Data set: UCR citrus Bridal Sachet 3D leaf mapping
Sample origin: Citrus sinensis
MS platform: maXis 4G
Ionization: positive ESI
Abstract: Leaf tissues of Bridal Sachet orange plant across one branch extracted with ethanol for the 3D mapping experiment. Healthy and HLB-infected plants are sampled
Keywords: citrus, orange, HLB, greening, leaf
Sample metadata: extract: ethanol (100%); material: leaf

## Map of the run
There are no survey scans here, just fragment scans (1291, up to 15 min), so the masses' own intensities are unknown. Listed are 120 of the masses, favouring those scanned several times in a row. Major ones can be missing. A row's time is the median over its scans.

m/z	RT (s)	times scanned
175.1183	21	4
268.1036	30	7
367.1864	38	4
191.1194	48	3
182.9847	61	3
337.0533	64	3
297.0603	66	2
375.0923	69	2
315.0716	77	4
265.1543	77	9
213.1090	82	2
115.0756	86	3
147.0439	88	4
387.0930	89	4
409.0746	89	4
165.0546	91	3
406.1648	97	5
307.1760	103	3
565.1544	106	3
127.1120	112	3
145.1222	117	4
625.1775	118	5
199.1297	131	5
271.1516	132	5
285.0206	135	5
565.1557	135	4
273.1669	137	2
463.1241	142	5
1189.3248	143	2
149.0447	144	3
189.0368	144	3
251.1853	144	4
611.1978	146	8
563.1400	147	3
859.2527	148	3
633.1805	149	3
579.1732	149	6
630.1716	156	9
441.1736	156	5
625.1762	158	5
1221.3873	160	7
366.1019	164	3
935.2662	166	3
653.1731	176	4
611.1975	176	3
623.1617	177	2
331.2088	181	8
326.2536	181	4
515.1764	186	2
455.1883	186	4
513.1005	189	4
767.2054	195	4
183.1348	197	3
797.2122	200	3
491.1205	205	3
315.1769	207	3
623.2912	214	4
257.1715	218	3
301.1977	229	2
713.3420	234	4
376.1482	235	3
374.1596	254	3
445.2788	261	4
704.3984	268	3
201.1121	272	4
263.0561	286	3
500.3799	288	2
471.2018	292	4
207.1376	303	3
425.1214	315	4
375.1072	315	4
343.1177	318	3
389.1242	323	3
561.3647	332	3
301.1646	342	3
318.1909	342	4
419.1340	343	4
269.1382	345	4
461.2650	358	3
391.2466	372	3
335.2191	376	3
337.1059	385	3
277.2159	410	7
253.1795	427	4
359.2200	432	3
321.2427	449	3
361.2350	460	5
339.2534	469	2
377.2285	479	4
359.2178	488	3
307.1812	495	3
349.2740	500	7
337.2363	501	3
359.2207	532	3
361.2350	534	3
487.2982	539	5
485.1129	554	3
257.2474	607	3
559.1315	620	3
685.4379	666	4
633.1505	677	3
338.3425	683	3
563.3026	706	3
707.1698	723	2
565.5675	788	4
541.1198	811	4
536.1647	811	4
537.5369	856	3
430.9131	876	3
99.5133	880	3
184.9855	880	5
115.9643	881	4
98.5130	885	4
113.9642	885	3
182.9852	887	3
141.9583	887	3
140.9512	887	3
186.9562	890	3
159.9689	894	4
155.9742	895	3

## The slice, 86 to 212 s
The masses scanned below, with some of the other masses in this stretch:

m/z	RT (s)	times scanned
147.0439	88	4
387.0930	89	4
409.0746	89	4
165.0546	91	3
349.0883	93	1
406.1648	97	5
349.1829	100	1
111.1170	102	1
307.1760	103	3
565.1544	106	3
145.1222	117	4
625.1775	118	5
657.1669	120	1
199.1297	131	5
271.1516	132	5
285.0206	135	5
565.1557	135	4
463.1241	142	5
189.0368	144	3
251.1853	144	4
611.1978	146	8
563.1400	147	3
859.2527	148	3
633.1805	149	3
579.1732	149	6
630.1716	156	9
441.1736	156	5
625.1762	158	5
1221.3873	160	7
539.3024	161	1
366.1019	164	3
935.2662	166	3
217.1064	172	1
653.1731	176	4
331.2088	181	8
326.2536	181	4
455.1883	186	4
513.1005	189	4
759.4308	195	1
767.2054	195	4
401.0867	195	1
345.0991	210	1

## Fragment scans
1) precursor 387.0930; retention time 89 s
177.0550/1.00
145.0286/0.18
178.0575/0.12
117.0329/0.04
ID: Ion C16H19O11+, likely [M+H]+ of C16H18O11; structure open. A better scan would help confirm this. Estimated probability 0.92.
Peak assignments:
- 177.0550 C10H9O3+
- 145.0286 C9H5O2+
- 117.0329 C8H5O+
Chance of each structure for C16H18O11 [M+H]+:
- O-Feruloylgalactaric acid, COc1cc(C=CC(=O)OC(C(=O)O)C(O)C(O)C(O)C(=O)O)ccc1O 26%
- not listed 74%

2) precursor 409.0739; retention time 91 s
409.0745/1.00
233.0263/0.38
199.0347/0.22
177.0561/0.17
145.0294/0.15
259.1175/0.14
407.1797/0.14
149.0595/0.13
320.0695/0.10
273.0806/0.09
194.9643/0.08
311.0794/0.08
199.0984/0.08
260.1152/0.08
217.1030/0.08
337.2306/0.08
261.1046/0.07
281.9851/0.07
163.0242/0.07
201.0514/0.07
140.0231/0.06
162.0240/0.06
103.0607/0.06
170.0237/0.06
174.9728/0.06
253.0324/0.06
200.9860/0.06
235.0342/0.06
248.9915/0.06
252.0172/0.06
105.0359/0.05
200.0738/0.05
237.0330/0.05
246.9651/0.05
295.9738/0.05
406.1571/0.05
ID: Comes out with scan 1, and together they fit one molecule, C16H18O11, as [M+H]+ there and [M+Na]+ here. The ion is then C16H18NaO11+.

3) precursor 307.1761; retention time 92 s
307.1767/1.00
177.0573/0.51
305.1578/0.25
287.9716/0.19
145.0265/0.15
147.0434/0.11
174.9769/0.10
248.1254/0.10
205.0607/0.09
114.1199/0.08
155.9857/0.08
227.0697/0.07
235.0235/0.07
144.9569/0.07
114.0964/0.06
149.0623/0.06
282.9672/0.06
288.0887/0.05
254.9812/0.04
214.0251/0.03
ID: Tentative composition C15H23N4O3+.

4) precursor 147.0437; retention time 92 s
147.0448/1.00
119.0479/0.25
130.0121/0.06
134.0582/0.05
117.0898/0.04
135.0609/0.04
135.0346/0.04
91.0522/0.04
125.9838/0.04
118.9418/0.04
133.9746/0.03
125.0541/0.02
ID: Tentative composition C9H7O2+.

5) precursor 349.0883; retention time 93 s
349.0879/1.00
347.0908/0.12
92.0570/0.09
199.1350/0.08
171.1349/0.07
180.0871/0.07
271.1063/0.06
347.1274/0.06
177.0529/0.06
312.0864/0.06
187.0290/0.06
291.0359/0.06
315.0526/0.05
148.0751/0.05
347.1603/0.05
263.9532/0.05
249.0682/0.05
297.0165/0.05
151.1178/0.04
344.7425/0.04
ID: Composition C15H18NaO8+; not identified further. Another ion of the same compound would help confirm this.

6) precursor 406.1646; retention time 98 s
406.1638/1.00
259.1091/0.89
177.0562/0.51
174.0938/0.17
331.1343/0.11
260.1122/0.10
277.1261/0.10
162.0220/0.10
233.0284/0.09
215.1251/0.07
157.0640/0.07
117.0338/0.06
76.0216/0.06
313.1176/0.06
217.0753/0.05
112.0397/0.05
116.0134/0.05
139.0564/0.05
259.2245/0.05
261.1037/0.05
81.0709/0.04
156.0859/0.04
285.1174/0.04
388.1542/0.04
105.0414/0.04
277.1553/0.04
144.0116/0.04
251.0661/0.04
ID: Tentative composition C24H24NO5+. A better scan would help confirm this. Estimated probability 0.82.
Peak assignments:
- 406.1638 precursor
- 388.1542 C24H22NO4+ (loss of H2O)
- 331.1343 C22H19O3+ (loss of C2H5NO2)
- 277.1553 C20H21O+
- 259.1091 C19H15O+
- 157.0640 C11H9O+
- 117.0338 C8H5O+
- 112.0397 C5H6NO2+
- 81.0709 C6H9+

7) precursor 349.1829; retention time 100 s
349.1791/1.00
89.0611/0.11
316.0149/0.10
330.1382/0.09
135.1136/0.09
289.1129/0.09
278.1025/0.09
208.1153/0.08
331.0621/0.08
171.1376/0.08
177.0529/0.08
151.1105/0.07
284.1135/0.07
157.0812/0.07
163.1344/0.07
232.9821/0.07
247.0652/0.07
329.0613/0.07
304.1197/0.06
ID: Tentative composition C14H30NaO8+. Another ion of the same compound would help confirm this.

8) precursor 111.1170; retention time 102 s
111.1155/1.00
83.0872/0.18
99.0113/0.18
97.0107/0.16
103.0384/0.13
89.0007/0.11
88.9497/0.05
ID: Composition C8H15+; not identified further. A better scan would help confirm this.

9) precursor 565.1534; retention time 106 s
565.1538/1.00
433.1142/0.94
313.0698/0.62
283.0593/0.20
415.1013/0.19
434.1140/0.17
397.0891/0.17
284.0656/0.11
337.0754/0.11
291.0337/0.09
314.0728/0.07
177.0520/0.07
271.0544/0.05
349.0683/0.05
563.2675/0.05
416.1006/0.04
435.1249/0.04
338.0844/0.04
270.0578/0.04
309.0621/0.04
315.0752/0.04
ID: Ion C26H29O14+, likely [M+H]+ of C26H28O14; structure open. Estimated probability 0.97. Likely class: Flavonoids.
Peak assignments:
- 565.1538 precursor
- 435.1249 C21H23O10+
- 433.1142 C21H21O10+
- 415.1013 C21H19O9+
- 397.0891 C21H17O8+
- 337.0754 C12H17O11+
- 313.0698 C17H13O6+
- 309.0621 C14H13O8+
- 291.0337 C10H11O10+
- 283.0593 C16H11O5+
Chance of each structure for C26H28O14 [M+H]+:
- Isovitexin 2''-O-arabinoside, O=c1cc(-c2ccc(O)cc2)oc2cc(O)c(C3OC(CO)C(O)C(O)C3OC3OCC(O)C(O)C3O)c(O)c12 10%
- O=c1cc(-c2ccc(O)cc2)oc2c(C3OC(CO)C(O)C(O)C3OC3OCC(O)C(O)C3O)c(O)cc(O)c12 6%
- O=c1cc(-c2ccc(O)cc2)oc2c(C3OC(CO)C(O)C(O)C3OC3OC(CO)C(O)C3O)c(O)cc(O)c12 4%
- not listed 80%

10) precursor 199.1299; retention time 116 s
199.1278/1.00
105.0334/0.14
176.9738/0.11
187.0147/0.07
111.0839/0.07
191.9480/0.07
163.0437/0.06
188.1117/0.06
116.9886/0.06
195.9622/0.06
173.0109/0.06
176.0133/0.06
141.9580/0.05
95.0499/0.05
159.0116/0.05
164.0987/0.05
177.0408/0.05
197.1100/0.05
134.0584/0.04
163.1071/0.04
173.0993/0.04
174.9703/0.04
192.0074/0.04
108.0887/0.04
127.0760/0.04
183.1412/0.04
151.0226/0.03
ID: Neutral losses: 2 H2O to 163.1071. No formula scored well. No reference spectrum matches.

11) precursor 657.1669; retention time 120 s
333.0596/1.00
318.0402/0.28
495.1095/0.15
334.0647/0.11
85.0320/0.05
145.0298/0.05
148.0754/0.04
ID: [M+H]+ of C28H32O18; a weak lead is COc1c(OC2OC(CO)C(O)C(O)C2O)cc(O)c2c(=O)c(OC3OC(CO)C(O)C(O)C3O)c(-c3ccc(O)c(O)c3)oc12 or something close to it. Estimated probability 0.50. Likely class: Flavonoids.
Peak assignments:
- 495.1095 C22H23O13+
- 333.0596 C16H13O8+

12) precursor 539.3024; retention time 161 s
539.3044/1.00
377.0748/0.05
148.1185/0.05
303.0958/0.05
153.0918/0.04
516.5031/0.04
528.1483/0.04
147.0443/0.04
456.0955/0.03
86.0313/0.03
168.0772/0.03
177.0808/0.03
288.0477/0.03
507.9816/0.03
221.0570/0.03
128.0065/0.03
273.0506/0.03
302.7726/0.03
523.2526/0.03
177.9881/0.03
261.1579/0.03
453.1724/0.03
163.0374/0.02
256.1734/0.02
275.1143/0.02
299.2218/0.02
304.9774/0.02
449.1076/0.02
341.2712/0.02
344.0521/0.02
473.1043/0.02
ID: Tentative composition C23H48NaO12+. Another ion of the same compound would help confirm this.

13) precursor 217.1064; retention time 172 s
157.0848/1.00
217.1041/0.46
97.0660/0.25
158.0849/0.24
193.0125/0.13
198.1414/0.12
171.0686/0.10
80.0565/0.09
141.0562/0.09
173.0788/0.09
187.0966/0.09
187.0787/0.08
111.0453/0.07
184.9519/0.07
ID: Neutral losses: C2H4O2 to 157.0848. Candidate ion formulas, none certain: C10H17O5+, score 0.38. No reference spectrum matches.

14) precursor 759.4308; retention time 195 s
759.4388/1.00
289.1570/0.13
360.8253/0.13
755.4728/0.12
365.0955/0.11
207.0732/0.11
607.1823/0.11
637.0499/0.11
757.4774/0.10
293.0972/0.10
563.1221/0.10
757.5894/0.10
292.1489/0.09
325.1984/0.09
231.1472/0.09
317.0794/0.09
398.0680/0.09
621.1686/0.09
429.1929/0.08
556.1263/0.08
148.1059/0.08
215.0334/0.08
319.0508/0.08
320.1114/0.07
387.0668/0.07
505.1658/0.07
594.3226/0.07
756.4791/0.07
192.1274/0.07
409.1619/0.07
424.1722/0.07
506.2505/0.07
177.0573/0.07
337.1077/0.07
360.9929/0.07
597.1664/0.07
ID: Tentative composition C33H68NaO17+. Another ion of the same compound would help confirm this.

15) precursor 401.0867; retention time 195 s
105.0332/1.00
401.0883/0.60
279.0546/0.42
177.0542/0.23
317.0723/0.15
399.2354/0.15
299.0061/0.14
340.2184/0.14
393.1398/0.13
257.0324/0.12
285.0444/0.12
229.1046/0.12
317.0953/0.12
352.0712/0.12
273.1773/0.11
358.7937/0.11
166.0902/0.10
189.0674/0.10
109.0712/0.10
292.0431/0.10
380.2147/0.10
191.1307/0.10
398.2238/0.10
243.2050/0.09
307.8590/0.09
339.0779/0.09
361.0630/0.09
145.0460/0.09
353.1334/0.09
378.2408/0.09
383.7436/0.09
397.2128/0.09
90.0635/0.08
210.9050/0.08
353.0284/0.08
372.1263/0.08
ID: Tentative composition C20H17O9+. Another ion of the same compound would help confirm this.

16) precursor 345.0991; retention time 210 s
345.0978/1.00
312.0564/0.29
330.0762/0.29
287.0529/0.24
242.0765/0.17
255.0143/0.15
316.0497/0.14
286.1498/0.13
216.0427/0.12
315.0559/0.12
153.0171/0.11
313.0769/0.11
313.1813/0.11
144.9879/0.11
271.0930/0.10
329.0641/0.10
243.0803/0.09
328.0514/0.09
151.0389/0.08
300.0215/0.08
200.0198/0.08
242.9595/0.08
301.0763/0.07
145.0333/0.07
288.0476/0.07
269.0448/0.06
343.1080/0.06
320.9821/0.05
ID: Ion C18H17O7+, likely [M+H]+ of C18H16O7; structure open.

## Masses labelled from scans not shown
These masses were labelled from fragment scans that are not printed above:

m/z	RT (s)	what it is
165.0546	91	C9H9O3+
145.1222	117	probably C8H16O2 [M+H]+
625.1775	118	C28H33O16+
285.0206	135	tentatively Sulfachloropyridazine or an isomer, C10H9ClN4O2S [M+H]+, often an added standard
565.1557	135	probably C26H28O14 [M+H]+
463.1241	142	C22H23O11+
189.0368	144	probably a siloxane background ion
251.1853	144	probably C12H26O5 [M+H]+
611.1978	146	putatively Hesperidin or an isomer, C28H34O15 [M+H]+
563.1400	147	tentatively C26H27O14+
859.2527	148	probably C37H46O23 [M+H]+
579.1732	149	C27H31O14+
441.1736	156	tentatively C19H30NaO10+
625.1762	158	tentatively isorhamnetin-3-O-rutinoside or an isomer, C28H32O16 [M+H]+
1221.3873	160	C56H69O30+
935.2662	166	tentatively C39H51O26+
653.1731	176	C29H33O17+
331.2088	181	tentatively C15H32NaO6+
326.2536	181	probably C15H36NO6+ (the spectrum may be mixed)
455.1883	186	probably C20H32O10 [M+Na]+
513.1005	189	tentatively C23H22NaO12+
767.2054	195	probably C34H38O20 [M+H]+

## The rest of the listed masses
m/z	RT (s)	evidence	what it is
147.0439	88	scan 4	tentatively C9H7O2+
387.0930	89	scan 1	probably C16H18O11 [M+H]+
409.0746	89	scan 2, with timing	probably [M+Na]+ of the molecule that gives 387.0930 (C16H18O11)
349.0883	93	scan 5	probably C15H18NaO8+
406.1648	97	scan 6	tentatively C24H24NO5+
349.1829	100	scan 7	tentatively C14H30NaO8+
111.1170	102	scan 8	probably C8H15+
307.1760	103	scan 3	tentatively C15H23N4O3+
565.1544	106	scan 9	probably C26H28O14 [M+H]+
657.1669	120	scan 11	tentatively COc1c(OC2OC(CO)C(O)C(O)C2O)cc(O)c2c(=O)c(OC3OC(CO)C(O)C(O)C3O)c(-c3ccc(O)c(O)c3)oc12 or an isomer, C28H32O18 [M+H]+
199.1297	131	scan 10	not assigned
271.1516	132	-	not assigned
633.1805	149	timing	probably [M+Na]+ of the molecule that gives 611.1978 (putatively Hesperidin or an isomer)
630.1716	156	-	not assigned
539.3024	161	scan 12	tentatively C23H48NaO12+
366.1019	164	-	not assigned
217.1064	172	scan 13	not assigned
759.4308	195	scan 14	tentatively C33H68NaO17+
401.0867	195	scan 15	tentatively C20H17O9+
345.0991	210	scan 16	probably C18H16O7 [M+H]+

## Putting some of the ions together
- At 89 s, 2 masses probably come from one molecule, C16H18O11: 387.0930 [M+H]+ and 409.0746 [M+Na]+.
- At 146 s, 2 masses probably come from one molecule, putatively Hesperidin or an isomer (C28H34O15): 611.1978 [M+H]+ and 633.1805 [M+Na]+.